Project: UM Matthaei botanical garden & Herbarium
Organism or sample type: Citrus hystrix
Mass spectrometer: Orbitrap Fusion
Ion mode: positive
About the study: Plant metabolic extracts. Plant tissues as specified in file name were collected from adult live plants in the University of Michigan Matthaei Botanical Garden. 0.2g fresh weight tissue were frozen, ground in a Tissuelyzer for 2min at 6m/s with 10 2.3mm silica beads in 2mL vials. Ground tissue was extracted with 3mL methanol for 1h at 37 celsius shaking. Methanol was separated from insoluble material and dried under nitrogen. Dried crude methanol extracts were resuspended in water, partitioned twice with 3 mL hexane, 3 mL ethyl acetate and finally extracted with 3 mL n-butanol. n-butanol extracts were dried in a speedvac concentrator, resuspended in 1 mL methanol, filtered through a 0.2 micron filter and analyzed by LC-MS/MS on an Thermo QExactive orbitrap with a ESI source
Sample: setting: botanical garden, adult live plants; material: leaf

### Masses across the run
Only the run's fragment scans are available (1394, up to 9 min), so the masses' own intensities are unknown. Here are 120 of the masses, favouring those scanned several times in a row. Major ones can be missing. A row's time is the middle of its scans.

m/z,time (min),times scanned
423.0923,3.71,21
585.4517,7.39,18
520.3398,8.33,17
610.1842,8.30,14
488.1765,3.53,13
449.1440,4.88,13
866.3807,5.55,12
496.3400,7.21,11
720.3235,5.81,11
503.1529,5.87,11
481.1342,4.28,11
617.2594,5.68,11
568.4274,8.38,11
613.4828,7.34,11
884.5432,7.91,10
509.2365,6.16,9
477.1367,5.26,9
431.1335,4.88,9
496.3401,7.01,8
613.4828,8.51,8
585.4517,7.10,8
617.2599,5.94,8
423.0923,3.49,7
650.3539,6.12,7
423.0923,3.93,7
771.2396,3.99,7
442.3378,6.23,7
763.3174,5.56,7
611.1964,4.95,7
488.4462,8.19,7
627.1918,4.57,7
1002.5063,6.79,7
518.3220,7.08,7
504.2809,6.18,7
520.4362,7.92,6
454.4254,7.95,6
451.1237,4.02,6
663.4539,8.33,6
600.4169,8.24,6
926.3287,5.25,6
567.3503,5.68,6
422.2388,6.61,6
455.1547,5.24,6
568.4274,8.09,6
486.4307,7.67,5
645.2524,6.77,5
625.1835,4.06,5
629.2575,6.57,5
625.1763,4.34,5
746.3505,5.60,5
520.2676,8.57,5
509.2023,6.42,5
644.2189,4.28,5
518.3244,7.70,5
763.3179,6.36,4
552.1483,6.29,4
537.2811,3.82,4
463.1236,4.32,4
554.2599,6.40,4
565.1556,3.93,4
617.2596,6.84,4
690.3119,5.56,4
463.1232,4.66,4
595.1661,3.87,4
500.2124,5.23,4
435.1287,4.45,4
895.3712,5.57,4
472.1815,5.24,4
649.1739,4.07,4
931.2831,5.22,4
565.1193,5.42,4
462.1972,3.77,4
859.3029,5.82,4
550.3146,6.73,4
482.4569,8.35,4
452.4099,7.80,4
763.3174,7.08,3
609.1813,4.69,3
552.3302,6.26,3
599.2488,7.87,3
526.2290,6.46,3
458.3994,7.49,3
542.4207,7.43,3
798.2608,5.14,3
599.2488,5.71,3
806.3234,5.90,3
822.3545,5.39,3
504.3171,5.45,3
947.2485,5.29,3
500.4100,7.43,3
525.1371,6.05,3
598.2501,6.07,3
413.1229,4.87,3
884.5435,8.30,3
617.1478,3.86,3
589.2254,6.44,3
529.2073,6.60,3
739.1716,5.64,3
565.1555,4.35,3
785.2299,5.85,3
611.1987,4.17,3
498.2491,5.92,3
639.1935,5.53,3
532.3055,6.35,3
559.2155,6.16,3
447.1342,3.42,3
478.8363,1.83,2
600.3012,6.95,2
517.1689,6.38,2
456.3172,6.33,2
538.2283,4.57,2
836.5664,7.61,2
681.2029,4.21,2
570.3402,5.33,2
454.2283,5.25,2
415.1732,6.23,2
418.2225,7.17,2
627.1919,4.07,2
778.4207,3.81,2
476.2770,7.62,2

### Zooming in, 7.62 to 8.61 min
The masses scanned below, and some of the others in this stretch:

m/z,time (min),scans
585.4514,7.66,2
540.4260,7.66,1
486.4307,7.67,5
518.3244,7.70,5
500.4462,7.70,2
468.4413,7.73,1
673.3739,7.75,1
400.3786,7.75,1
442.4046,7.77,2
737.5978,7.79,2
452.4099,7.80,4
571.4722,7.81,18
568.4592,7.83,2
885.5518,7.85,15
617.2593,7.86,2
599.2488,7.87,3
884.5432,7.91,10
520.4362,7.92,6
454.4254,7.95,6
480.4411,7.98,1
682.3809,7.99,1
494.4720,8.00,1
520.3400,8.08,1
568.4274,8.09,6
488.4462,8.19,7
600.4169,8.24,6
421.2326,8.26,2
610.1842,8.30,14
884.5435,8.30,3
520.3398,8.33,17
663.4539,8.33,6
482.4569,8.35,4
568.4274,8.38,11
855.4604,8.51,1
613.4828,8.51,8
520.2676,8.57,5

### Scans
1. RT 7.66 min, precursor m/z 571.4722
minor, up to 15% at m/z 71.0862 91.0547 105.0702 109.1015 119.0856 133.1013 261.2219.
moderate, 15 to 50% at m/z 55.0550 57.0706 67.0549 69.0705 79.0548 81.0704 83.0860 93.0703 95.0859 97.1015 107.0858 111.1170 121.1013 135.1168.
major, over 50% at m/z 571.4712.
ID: Tentative composition C37H63O4+.
Peaks: 571.4712 = C37H63O4+ precursor; 261.2219 = C18H29O+; 135.1168 = C10H15+; 133.1013 = C10H13+; 121.1013 = C9H13+; 119.0856 = C9H11+; 111.1170 = C8H15+; 109.1015 = C8H13+; 107.0858 = C8H11+; 105.0702 = C8H9+; 97.1015 = C7H13+; 95.0859 = C7H11+; 93.0703 = C7H9+; 91.0547 = C7H7+; 83.0860 = C6H11+; 81.0704 = C6H9+; 79.0548 = C6H7+; 71.0862 = C5H11+; 69.0705 = C5H9+; 67.0549 = C5H7+; 57.0706 = C4H9+; 55.0550 = C4H7+

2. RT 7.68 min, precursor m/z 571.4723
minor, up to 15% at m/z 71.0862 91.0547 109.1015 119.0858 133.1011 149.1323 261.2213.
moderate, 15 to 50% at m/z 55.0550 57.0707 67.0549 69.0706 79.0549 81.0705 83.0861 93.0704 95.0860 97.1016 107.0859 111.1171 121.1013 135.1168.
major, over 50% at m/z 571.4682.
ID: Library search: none. No formula scored well. Low-mass fragments fit 149.1323 C11H17+, 135.1168 C10H15+, 133.1011 C10H13+, 121.1013 C9H13+, 119.0858 C9H11+, 111.1171 C8H15+, 109.1015 C8H13+, 107.0859 C8H11+, 97.1016 C7H13+, 95.0860 C7H11+, 93.0704 C7H9+, 91.0547 C7H7+, 83.0861 C6H11+, 81.0705 C6H9+. Often a marker: 91.0547 (benzyl or tropylium); isomers are possible.

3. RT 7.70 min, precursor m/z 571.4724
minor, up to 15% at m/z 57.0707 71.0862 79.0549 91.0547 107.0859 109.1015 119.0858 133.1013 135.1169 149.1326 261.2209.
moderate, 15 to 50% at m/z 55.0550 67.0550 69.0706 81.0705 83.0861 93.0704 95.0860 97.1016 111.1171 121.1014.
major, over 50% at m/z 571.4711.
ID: Tentative composition C37H63O4+.
Peaks: 571.4711 = C37H63O4+ precursor; 261.2209 = C18H29O+; 149.1326 = C11H17+; 135.1169 = C10H15+; 133.1013 = C10H13+; 121.1014 = C9H13+; 119.0858 = C9H11+; 111.1171 = C8H15+; 109.1015 = C8H13+; 107.0859 = C8H11+; 97.1016 = C7H13+; 95.0860 = C7H11+; 93.0704 = C7H9+; 91.0547 = C7H7+; 83.0861 = C6H11+; 81.0705 = C6H9+; 79.0549 = C6H7+; 71.0862 = C5H11+; 69.0706 = C5H9+; 67.0550 = C5H7+; 57.0707 = C4H9+; 55.0550 = C4H7+

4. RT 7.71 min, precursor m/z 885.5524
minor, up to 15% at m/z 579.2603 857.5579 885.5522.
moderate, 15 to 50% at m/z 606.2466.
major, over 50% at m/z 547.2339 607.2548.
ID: [M+H]+ of C55H72N4O6; a weak lead is Pheophytin-b, C=Cc1c(C)c2cc3nc(c4c5[nH]c(cc6nc(cc1[nH]2)C(C=O)=C6CC)c(C)c5C(=O)C4C(=O)OC)C(CCC(=O)OCC=C(C)CCCC(C)CCCC(C)CCCC(C)C)C3C or something close to it.
Peaks: 885.5522 = C55H73N4O6+ precursor; 857.5579 = C54H73N4O5+ loss of CO; 607.2548 = C35H35N4O6+; 606.2466 = C35H34N4O6+•; 579.2603 = C34H35N4O5+; 547.2339 = C33H31N4O4+

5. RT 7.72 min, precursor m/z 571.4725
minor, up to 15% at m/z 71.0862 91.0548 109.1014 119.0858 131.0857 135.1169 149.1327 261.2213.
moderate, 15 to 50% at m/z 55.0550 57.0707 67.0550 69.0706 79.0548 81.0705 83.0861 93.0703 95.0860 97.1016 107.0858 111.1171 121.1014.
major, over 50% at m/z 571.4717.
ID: Tentative composition C37H63O4+.
Peaks: 571.4717 = C37H63O4+ precursor; 261.2213 = C18H29O+; 149.1327 = C11H17+; 135.1169 = C10H15+; 131.0857 = C10H11+; 121.1014 = C9H13+; 119.0858 = C9H11+; 111.1171 = C8H15+; 109.1014 = C8H13+; 107.0858 = C8H11+; 97.1016 = C7H13+; 95.0860 = C7H11+; 93.0703 = C7H9+; 91.0548 = C7H7+; 83.0861 = C6H11+; 81.0705 = C6H9+; 79.0548 = C6H7+; 71.0862 = C5H11+; 69.0706 = C5H9+; 67.0550 = C5H7+; 57.0707 = C4H9+; 55.0550 = C4H7+

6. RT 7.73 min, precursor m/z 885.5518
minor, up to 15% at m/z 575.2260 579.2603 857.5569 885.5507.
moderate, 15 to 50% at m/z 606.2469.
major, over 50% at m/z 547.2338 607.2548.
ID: [M+H]+ of C55H72N4O6; a weak lead is Pheophytin-b, C=Cc1c(C)c2cc3nc(c4c5[nH]c(cc6nc(cc1[nH]2)C(C=O)=C6CC)c(C)c5C(=O)C4C(=O)OC)C(CCC(=O)OCC=C(C)CCCC(C)CCCC(C)CCCC(C)C)C3C or something close to it. Class: Tetrapyrroles and derivatives.
Peaks: 885.5507 = C55H73N4O6+ precursor; 857.5569 = C54H73N4O5+ loss of CO; 607.2548 = C35H35N4O6+; 606.2469 = C35H34N4O6+•; 579.2603 = C34H35N4O5+; 547.2338 = C33H31N4O4+

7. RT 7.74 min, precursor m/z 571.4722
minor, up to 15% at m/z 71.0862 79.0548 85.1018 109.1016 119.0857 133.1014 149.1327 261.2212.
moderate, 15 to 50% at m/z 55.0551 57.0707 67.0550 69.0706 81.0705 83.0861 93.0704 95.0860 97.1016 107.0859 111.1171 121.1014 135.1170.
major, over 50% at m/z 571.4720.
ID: Tentative composition C37H63O4+.
Peaks: 571.4720 = C37H63O4+ precursor; 261.2212 = C18H29O+; 149.1327 = C11H17+; 135.1170 = C10H15+; 133.1014 = C10H13+; 121.1014 = C9H13+; 119.0857 = C9H11+; 111.1171 = C8H15+; 109.1016 = C8H13+; 107.0859 = C8H11+; 97.1016 = C7H13+; 95.0860 = C7H11+; 93.0704 = C7H9+; 85.1018 = C6H13+; 83.0861 = C6H11+; 81.0705 = C6H9+; 79.0548 = C6H7+; 71.0862 = C5H11+; 69.0706 = C5H9+; 67.0550 = C5H7+; 57.0707 = C4H9+; 55.0551 = C4H7+

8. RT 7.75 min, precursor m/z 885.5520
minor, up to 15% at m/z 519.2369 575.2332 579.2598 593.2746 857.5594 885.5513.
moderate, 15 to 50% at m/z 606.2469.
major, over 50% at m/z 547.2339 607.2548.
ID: [M+H]+ of C55H72N4O6; a weak lead is Pheophytin-b, C=Cc1c(C)c2cc3nc(c4c5[nH]c(cc6nc(cc1[nH]2)C(C=O)=C6CC)c(C)c5C(=O)C4C(=O)OC)C(CCC(=O)OCC=C(C)CCCC(C)CCCC(C)CCCC(C)C)C3C or something close to it.
Peaks: 885.5513 = C55H73N4O6+ precursor; 857.5594 = C54H73N4O5+ loss of CO; 607.2548 = C35H35N4O6+; 606.2469 = C35H34N4O6+•; 579.2598 = C34H35N4O5+; 547.2339 = C33H31N4O4+

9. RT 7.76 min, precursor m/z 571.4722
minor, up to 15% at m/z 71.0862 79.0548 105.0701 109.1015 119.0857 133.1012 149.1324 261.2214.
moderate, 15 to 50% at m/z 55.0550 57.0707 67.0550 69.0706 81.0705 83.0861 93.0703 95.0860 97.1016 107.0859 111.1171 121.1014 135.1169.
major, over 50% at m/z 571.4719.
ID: Tentative composition C37H63O4+.
Peaks: 571.4719 = C37H63O4+ precursor; 261.2214 = C18H29O+; 149.1324 = C11H17+; 135.1169 = C10H15+; 133.1012 = C10H13+; 121.1014 = C9H13+; 119.0857 = C9H11+; 111.1171 = C8H15+; 109.1015 = C8H13+; 107.0859 = C8H11+; 105.0701 = C8H9+; 97.1016 = C7H13+; 95.0860 = C7H11+; 93.0703 = C7H9+; 83.0861 = C6H11+; 81.0705 = C6H9+; 79.0548 = C6H7+; 71.0862 = C5H11+; 69.0706 = C5H9+; 67.0550 = C5H7+; 57.0707 = C4H9+; 55.0550 = C4H7+

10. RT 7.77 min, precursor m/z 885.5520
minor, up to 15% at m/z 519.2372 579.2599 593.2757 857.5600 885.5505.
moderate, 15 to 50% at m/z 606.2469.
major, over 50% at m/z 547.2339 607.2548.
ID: [M+H]+ of C55H72N4O6; a weak lead is Pheophytin-b, C=Cc1c(C)c2cc3nc(c4c5[nH]c(cc6nc(cc1[nH]2)C(C=O)=C6CC)c(C)c5C(=O)C4C(=O)OC)C(CCC(=O)OCC=C(C)CCCC(C)CCCC(C)CCCC(C)C)C3C or something close to it. Class: Tetrapyrroles and derivatives.
Peaks: 885.5505 = C55H73N4O6+ precursor; 857.5600 = C54H73N4O5+ loss of CO; 607.2548 = C35H35N4O6+; 606.2469 = C35H34N4O6+•; 579.2599 = C34H35N4O5+; 547.2339 = C33H31N4O4+

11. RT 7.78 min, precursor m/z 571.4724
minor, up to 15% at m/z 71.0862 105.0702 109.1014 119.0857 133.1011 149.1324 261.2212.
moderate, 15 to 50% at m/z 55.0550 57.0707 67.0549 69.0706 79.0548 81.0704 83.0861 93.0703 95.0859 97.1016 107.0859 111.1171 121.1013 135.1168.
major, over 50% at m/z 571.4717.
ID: Tentative composition C37H63O4+.
Peaks: 571.4717 = C37H63O4+ precursor; 261.2212 = C18H29O+; 149.1324 = C11H17+; 135.1168 = C10H15+; 133.1011 = C10H13+; 121.1013 = C9H13+; 119.0857 = C9H11+; 111.1171 = C8H15+; 109.1014 = C8H13+; 107.0859 = C8H11+; 105.0702 = C8H9+; 97.1016 = C7H13+; 95.0859 = C7H11+; 93.0703 = C7H9+; 83.0861 = C6H11+; 81.0704 = C6H9+; 79.0548 = C6H7+; 71.0862 = C5H11+; 69.0706 = C5H9+; 67.0549 = C5H7+; 57.0707 = C4H9+; 55.0550 = C4H7+

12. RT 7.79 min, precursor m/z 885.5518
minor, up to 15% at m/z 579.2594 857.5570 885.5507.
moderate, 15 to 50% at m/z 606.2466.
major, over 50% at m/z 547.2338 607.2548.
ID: [M+H]+ of C55H72N4O6; a weak lead is Pheophytin-b, C=Cc1c(C)c2cc3nc(c4c5[nH]c(cc6nc(cc1[nH]2)C(C=O)=C6CC)c(C)c5C(=O)C4C(=O)OC)C(CCC(=O)OCC=C(C)CCCC(C)CCCC(C)CCCC(C)C)C3C or something close to it.
Peaks: 885.5507 = C55H73N4O6+ precursor; 857.5570 = C54H73N4O5+ loss of CO; 607.2548 = C35H35N4O6+; 606.2466 = C35H34N4O6+•; 579.2594 = C34H35N4O5+; 547.2338 = C33H31N4O4+

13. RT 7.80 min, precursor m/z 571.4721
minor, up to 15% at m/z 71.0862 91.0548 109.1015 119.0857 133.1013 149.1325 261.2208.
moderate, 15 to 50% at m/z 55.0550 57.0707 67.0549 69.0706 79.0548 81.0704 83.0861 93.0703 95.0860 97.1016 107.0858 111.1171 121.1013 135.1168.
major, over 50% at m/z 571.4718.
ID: Tentative composition C37H63O4+.
Peaks: 571.4718 = C37H63O4+ precursor; 261.2208 = C18H29O+; 149.1325 = C11H17+; 135.1168 = C10H15+; 133.1013 = C10H13+; 121.1013 = C9H13+; 119.0857 = C9H11+; 111.1171 = C8H15+; 109.1015 = C8H13+; 107.0858 = C8H11+; 97.1016 = C7H13+; 95.0860 = C7H11+; 93.0703 = C7H9+; 91.0548 = C7H7+; 83.0861 = C6H11+; 81.0704 = C6H9+; 79.0548 = C6H7+; 71.0862 = C5H11+; 69.0706 = C5H9+; 67.0549 = C5H7+; 57.0707 = C4H9+; 55.0550 = C4H7+

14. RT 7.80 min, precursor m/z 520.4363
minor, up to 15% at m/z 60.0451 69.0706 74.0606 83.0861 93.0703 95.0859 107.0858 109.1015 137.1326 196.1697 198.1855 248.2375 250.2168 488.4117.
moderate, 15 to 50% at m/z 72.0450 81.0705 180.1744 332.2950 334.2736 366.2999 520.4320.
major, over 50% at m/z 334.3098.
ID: Composition C32H58NO4+; not identified further.
Peaks: 520.4320 = C32H58NO4+ precursor; 488.4117 = C31H54NO3+ loss of CH4O; 366.2999 = C22H40NO3+; 334.3098 = C22H40NO+; 334.2736 = C21H36NO2+; 332.2950 = C22H38NO+; 250.2168 = C16H28NO+; 248.2375 = C17H30N+; 198.1855 = C12H24NO+; 196.1697 = C12H22NO+; 180.1744 = C12H22N+; 137.1326 = C10H17+; 109.1015 = C8H13+; 107.0858 = C8H11+; 95.0859 = C7H11+; 93.0703 = C7H9+; 83.0861 = C6H11+; 81.0705 = C6H9+; 74.0606 = C3H8NO+; 72.0450 = C3H6NO+; 69.0706 = C5H9+; 60.0451 = C2H6NO+

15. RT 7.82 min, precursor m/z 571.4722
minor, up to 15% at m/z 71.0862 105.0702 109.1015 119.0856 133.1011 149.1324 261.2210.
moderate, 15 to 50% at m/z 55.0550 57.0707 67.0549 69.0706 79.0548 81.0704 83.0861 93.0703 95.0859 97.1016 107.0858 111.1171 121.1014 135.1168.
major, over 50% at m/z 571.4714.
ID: Tentative composition C37H63O4+.
Peaks: 571.4714 = C37H63O4+ precursor; 261.2210 = C18H29O+; 149.1324 = C11H17+; 135.1168 = C10H15+; 133.1011 = C10H13+; 121.1014 = C9H13+; 119.0856 = C9H11+; 111.1171 = C8H15+; 109.1015 = C8H13+; 107.0858 = C8H11+; 105.0702 = C8H9+; 97.1016 = C7H13+; 95.0859 = C7H11+; 93.0703 = C7H9+; 83.0861 = C6H11+; 81.0704 = C6H9+; 79.0548 = C6H7+; 71.0862 = C5H11+; 69.0706 = C5H9+; 67.0549 = C5H7+; 57.0707 = C4H9+; 55.0550 = C4H7+

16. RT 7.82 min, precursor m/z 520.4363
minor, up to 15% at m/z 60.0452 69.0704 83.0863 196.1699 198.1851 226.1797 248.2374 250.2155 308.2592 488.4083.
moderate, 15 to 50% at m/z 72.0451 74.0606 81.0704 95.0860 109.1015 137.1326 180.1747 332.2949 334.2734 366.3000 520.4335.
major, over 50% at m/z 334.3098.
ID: Composition C32H58NO4+; not identified further.
Peaks: 520.4335 = C32H58NO4+ precursor; 366.3000 = C22H40NO3+; 334.3098 = C22H40NO+; 334.2734 = C21H36NO2+; 332.2949 = C22H38NO+; 308.2592 = C19H34NO2+; 248.2374 = C17H30N+; 226.1797 = C13H24NO2+; 198.1851 = C12H24NO+; 196.1699 = C12H22NO+; 180.1747 = C12H22N+; 137.1326 = C10H17+; 109.1015 = C8H13+; 95.0860 = C7H11+; 83.0863 = C6H11+; 81.0704 = C6H9+; 74.0606 = C3H8NO+; 72.0451 = C3H6NO+; 69.0704 = C5H9+; 60.0452 = C2H6NO+

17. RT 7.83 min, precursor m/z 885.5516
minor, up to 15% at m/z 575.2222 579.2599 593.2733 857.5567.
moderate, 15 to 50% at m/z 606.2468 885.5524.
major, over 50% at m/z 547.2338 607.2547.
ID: [M+H]+ of C55H72N4O6; a weak lead is Pheophytin-b, C=Cc1c(C)c2cc3nc(c4c5[nH]c(cc6nc(cc1[nH]2)C(C=O)=C6CC)c(C)c5C(=O)C4C(=O)OC)C(CCC(=O)OCC=C(C)CCCC(C)CCCC(C)CCCC(C)C)C3C or something close to it. Class: Tetrapyrroles and derivatives.
Peaks: 885.5524 = C55H73N4O6+ precursor; 857.5567 = C54H73N4O5+ loss of CO; 607.2547 = C35H35N4O6+; 606.2468 = C35H34N4O6+•; 579.2599 = C34H35N4O5+; 547.2338 = C33H31N4O4+

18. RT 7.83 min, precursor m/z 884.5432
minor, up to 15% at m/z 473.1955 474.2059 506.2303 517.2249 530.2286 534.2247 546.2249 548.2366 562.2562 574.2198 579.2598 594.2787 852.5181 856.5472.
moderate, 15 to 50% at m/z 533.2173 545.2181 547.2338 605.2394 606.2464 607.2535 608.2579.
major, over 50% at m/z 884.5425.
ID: Tentative composition C55H71N4O6+. What was isolated is the M+1 isotope of that ion.

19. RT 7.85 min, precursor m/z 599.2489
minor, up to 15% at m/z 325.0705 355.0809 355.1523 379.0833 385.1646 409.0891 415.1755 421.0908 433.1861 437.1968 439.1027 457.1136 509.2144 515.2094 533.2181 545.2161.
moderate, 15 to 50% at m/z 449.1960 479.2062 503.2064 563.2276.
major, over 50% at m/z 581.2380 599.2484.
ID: Likely formula C32H38O11 ([M+H]+, ion C32H39O11+).
Peaks: 599.2484 = C32H39O11+ precursor; 581.2380 = C32H37O10+ loss of H2O; 563.2276 = C32H35O9+ loss of 2 H2O; 545.2161 = C32H33O8+ loss of 3 H2O; 533.2181 = C31H33O8+; 503.2064 = C30H31O7+; 479.2062 = C28H31O7+; 457.1136 = C23H21O10+; 449.1960 = C27H29O6+; 439.1027 = C23H19O9+; 437.1968 = C26H29O6+; 433.1861 = C23H29O8+; 415.1755 = C23H27O7+; 385.1646 = C22H25O6+; 355.0809 = C19H15O7+; 325.0705 = C18H13O6+

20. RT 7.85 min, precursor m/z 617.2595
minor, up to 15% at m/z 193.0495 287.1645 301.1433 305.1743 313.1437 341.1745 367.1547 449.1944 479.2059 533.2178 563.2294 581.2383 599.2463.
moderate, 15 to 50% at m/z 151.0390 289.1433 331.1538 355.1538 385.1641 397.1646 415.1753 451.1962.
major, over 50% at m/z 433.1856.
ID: Likely formula C32H40O12 ([M+H]+, ion C32H41O12+).
Peaks: 581.2383 = C32H37O10+ loss of 2 H2O; 563.2294 = C32H35O9+ loss of 3 H2O; 533.2178 = C31H33O8+; 479.2059 = C28H31O7+; 451.1962 = C23H31O9+; 433.1856 = C23H29O8+; 415.1753 = C23H27O7+; 397.1646 = C23H25O6+; 385.1641 = C22H25O6+; 355.1538 = C21H23O5+; 341.1745 = C21H25O4+; 331.1538 = C19H23O5+; 313.1437 = C19H21O4+; 301.1433 = C18H21O4+; 289.1433 = C17H21O4+; 287.1645 = C18H23O3+; 193.0495 = C10H9O4+; 151.0390 = C8H7O3+

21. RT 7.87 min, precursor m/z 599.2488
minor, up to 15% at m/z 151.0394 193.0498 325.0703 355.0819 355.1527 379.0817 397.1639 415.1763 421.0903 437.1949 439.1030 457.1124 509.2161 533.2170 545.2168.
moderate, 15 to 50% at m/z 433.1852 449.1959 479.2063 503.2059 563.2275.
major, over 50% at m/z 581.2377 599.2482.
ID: Comes out with scan 20, and together they fit one molecule, C32H40O12, as [M+H]+ there and [M+H-H2O]+ here. The ion is then C32H39O11+.
Peaks: 599.2482 = C32H39O11+ precursor; 581.2377 = C32H37O10+ loss of H2O; 563.2275 = C32H35O9+ loss of 2 H2O; 545.2168 = C32H33O8+ loss of 3 H2O; 533.2170 = C31H33O8+; 509.2161 = C29H33O8+ loss of C3H6O3; 503.2059 = C30H31O7+; 479.2063 = C28H31O7+; 457.1124 = C23H21O10+; 449.1959 = C27H29O6+; 439.1030 = C23H19O9+; 437.1949 = C26H29O6+; 433.1852 = C23H29O8+; 415.1763 = C23H27O7+; 397.1639 = C23H25O6+; 379.0817 = C21H15O7+; 355.0819 = C19H15O7+; 325.0703 = C18H13O6+; 193.0498 = C10H9O4+; 151.0394 = C8H7O3+

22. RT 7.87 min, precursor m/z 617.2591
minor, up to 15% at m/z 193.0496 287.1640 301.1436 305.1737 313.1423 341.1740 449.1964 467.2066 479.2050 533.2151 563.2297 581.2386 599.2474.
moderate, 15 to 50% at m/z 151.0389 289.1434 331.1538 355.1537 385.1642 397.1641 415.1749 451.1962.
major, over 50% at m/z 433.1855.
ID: Likely formula C32H40O12 ([M+H]+, ion C32H41O12+).
Peaks: 599.2474 = C32H39O11+ loss of H2O; 581.2386 = C32H37O10+ loss of 2 H2O; 563.2297 = C32H35O9+ loss of 3 H2O; 451.1962 = C23H31O9+; 449.1964 = C27H29O6+; 433.1855 = C23H29O8+; 415.1749 = C23H27O7+; 397.1641 = C23H25O6+; 385.1642 = C22H25O6+; 355.1537 = C21H23O5+; 341.1740 = C21H25O4+; 331.1538 = C19H23O5+; 301.1436 = C18H21O4+; 289.1434 = C17H21O4+; 287.1640 = C18H23O3+; 193.0496 = C10H9O4+; 151.0389 = C8H7O3+

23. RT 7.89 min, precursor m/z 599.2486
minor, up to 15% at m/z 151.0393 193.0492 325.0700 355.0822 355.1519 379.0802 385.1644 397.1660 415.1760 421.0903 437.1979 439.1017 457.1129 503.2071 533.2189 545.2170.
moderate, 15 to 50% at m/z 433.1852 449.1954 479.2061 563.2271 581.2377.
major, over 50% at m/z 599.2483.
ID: Appears at about the same time as scan 20, and together they fit one molecule, C32H40O12, as [M+H]+ there and [M+H-H2O]+ here. So this ion is probably C32H39O11+.
Peaks: 599.2483 = C32H39O11+ precursor; 581.2377 = C32H37O10+ loss of H2O; 563.2271 = C32H35O9+ loss of 2 H2O; 545.2170 = C32H33O8+ loss of 3 H2O; 533.2189 = C31H33O8+; 503.2071 = C30H31O7+; 479.2061 = C28H31O7+; 457.1129 = C23H21O10+; 449.1954 = C27H29O6+; 439.1017 = C23H19O9+; 433.1852 = C23H29O8+; 415.1760 = C23H27O7+; 397.1660 = C23H25O6+; 385.1644 = C22H25O6+; 355.0822 = C19H15O7+; 325.0700 = C18H13O6+; 193.0492 = C10H9O4+; 151.0393 = C8H7O3+

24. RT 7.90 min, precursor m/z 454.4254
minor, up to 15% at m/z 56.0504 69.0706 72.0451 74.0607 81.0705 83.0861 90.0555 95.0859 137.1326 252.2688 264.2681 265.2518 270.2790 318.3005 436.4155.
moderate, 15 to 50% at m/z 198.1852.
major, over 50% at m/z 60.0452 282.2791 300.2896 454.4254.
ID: Probably Cer 28:0;O3, C28H57NO4, as [M+H-H2O]+.
Peaks: 454.4254 = C28H56NO3+ precursor; 300.2896 = C18H38NO2+; 282.2791 = C18H36NO+; 270.2790 = C17H36NO+; 198.1852 = C12H24NO+; 95.0859 = C7H11+; 83.0861 = C6H11+; 81.0705 = C6H9+; 74.0607 = C3H8NO+; 72.0451 = C3H6NO+; 60.0452 = C2H6NO+

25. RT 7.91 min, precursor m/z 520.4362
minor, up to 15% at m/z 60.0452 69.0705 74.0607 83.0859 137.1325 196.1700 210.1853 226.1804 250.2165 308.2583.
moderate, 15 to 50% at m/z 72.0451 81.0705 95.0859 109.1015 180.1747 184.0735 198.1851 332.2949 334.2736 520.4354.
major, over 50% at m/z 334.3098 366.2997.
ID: Composition C32H58NO4+; not identified further.
Peaks: 520.4354 = C32H58NO4+ precursor; 366.2997 = C22H40NO3+; 334.3098 = C22H40NO+; 334.2736 = C21H36NO2+; 332.2949 = C22H38NO+; 308.2583 = C19H34NO2+; 250.2165 = C16H28NO+; 226.1804 = C13H24NO2+; 210.1853 = C13H24NO+; 198.1851 = C12H24NO+; 196.1700 = C12H22NO+; 180.1747 = C12H22N+; 137.1325 = C10H17+; 109.1015 = C8H13+; 95.0859 = C7H11+; 83.0859 = C6H11+; 81.0705 = C6H9+; 74.0607 = C3H8NO+; 72.0451 = C3H6NO+; 69.0705 = C5H9+; 60.0452 = C2H6NO+

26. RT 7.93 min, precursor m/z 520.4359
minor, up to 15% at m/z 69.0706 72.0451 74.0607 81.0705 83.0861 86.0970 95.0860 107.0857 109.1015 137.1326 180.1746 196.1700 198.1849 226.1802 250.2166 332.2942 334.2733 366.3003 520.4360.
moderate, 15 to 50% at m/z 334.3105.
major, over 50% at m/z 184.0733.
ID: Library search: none. No formula scored well. Low-mass fragments fit 109.1015 C8H13+, 81.0705 C6H9+.

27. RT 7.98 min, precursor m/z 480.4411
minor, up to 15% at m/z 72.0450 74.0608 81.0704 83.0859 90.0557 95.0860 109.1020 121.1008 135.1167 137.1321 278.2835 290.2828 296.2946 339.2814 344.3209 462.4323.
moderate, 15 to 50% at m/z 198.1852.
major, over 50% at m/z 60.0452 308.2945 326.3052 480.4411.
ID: Tentative composition C30H58NO3+.
Peaks: 480.4411 = C30H58NO3+ precursor; 462.4323 = C30H56NO2+ loss of H2O; 326.3052 = C20H40NO2+; 308.2945 = C20H38NO+; 198.1852 = C12H24NO+; 137.1321 = C10H17+; 95.0860 = C7H11+; 83.0859 = C6H11+; 81.0704 = C6H9+; 74.0608 = C3H8NO+; 72.0450 = C3H6NO+; 60.0452 = C2H6NO+

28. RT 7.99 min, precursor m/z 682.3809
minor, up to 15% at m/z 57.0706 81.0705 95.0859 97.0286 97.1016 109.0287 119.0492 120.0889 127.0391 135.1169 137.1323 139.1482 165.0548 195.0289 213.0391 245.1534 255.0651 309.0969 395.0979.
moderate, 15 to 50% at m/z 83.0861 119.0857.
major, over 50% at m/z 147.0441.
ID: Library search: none. Tentative formulas, best first: C35H56NO12+, score 0.52. The first would be C35H52O12 as [M+NH4]+. Assuming C35H56NO12+: assigned ions: 395.0979 C18H19O10+, 309.0969 C15H17O7+, 213.0391 C9H9O6+, 195.0289 C9H7O5+, 165.0548 C9H9O3+, 147.0441 C9H7O2+, 139.1482 C10H19+, 137.1323 C10H17+, 127.0391 C6H7O3+, 119.0857 C9H11+, 97.0286 C5H5O2+, 95.0859 C7H11+, 83.0861 C6H11+, 81.0705 C6H9+, 57.0706 C4H9+.

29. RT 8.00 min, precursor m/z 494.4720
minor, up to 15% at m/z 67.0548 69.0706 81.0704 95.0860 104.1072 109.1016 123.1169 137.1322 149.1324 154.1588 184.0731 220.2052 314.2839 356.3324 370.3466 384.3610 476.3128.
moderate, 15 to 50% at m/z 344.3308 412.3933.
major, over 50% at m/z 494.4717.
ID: Tentative composition C35H60N+.
Peaks: 494.4717 = C35H60N+ precursor; 412.3933 = C29H50N+ loss of C6H10; 344.3308 = C24H42N+; 154.1588 = C10H20N+; 149.1324 = C11H17+; 137.1322 = C10H17+; 109.1016 = C8H13+; 95.0860 = C7H11+; 81.0704 = C6H9+; 69.0706 = C5H9+

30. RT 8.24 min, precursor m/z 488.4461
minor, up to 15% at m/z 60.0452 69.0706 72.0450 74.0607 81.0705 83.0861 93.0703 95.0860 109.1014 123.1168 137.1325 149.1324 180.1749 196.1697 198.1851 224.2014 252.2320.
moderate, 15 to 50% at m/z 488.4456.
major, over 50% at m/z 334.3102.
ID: Likely formula C32H57NO2 ([M+H]+, ion C32H58NO2+).
Peaks: 488.4456 = C32H58NO2+ precursor; 334.3102 = C22H40NO+; 137.1325 = C10H17+; 109.1014 = C8H13+; 95.0860 = C7H11+; 81.0705 = C6H9+; 74.0607 = C3H8NO+; 69.0706 = C5H9+

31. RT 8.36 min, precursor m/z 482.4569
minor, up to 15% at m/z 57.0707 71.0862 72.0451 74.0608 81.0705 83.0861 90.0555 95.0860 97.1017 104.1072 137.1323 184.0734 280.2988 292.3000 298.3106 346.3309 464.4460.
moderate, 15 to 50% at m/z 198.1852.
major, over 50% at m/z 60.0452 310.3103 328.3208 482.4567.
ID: Probably Cer 30:0;O3, C30H61NO4, as [M+H-H2O]+.
Peaks: 482.4567 = C30H60NO3+ precursor; 328.3208 = C20H42NO2+; 310.3103 = C20H40NO+; 298.3106 = C19H40NO+; 198.1852 = C12H24NO+; 104.1072 = C5H14NO+; 95.0860 = C7H11+; 83.0861 = C6H11+; 81.0705 = C6H9+; 74.0608 = C3H8NO+; 72.0451 = C3H6NO+; 60.0452 = C2H6NO+

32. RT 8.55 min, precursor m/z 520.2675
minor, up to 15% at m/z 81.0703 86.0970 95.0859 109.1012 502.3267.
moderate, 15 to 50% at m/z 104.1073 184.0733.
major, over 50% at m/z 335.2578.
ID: Likely formula C24H42NO9P ([M+H]+, ion C24H43NO9P+).
Peaks: 335.2578 = C21H35O3+; 184.0733 = C5H15NO4P+; 104.1073 = C5H14NO+; 81.0703 = C6H9+

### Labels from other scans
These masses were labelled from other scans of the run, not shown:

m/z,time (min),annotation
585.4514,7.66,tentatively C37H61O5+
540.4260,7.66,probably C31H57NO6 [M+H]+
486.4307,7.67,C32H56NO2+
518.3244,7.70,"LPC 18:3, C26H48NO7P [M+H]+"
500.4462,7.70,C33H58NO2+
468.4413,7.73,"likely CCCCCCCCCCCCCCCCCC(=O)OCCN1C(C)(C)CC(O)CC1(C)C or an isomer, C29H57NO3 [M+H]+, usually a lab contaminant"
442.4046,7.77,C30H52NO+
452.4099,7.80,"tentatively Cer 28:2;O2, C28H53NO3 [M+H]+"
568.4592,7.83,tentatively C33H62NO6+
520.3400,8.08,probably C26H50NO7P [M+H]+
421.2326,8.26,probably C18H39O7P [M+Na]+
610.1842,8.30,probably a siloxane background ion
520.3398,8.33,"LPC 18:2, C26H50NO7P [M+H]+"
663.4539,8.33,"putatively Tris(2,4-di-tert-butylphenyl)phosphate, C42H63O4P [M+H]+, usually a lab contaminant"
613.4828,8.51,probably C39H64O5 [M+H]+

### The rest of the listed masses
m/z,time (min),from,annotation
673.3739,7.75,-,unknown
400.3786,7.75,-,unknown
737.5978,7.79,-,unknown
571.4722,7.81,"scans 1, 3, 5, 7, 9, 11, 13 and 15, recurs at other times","tentatively C37H63O4+ (perhaps background, or a peak's tail)"
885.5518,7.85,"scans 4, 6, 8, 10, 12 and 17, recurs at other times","tentatively Pheophytin-b or an isomer, C55H72N4O6 [M+H]+ (perhaps background, or a peak's tail)"
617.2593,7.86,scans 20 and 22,probably C32H40O12 [M+H]+
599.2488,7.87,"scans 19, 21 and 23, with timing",probably [M+H-H2O]+ of the molecule that gives 617.2593 (C32H40O12)
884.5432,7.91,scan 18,perhaps an isotope peak of C55H71N4O6+
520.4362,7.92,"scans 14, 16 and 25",C32H58NO4+
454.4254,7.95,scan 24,"likely Cer 28:0;O3, C28H57NO4 [M+H-H2O]+"
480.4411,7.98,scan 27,tentatively C30H58NO3+
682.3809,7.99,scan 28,unknown
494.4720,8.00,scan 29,tentatively C35H60N+
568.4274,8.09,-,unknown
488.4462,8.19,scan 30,probably C32H57NO2 [M+H]+
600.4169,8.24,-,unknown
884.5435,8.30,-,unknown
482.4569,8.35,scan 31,"likely Cer 30:0;O3, C30H61NO4 [M+H-H2O]+"
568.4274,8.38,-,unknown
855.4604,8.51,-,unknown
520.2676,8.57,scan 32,probably C24H42NO9P [M+H]+

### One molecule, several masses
- At 7.86 min, 2 masses probably come from one molecule, C32H40O12: 617.2593 [M+H]+ and 599.2488 [M+H-H2O]+.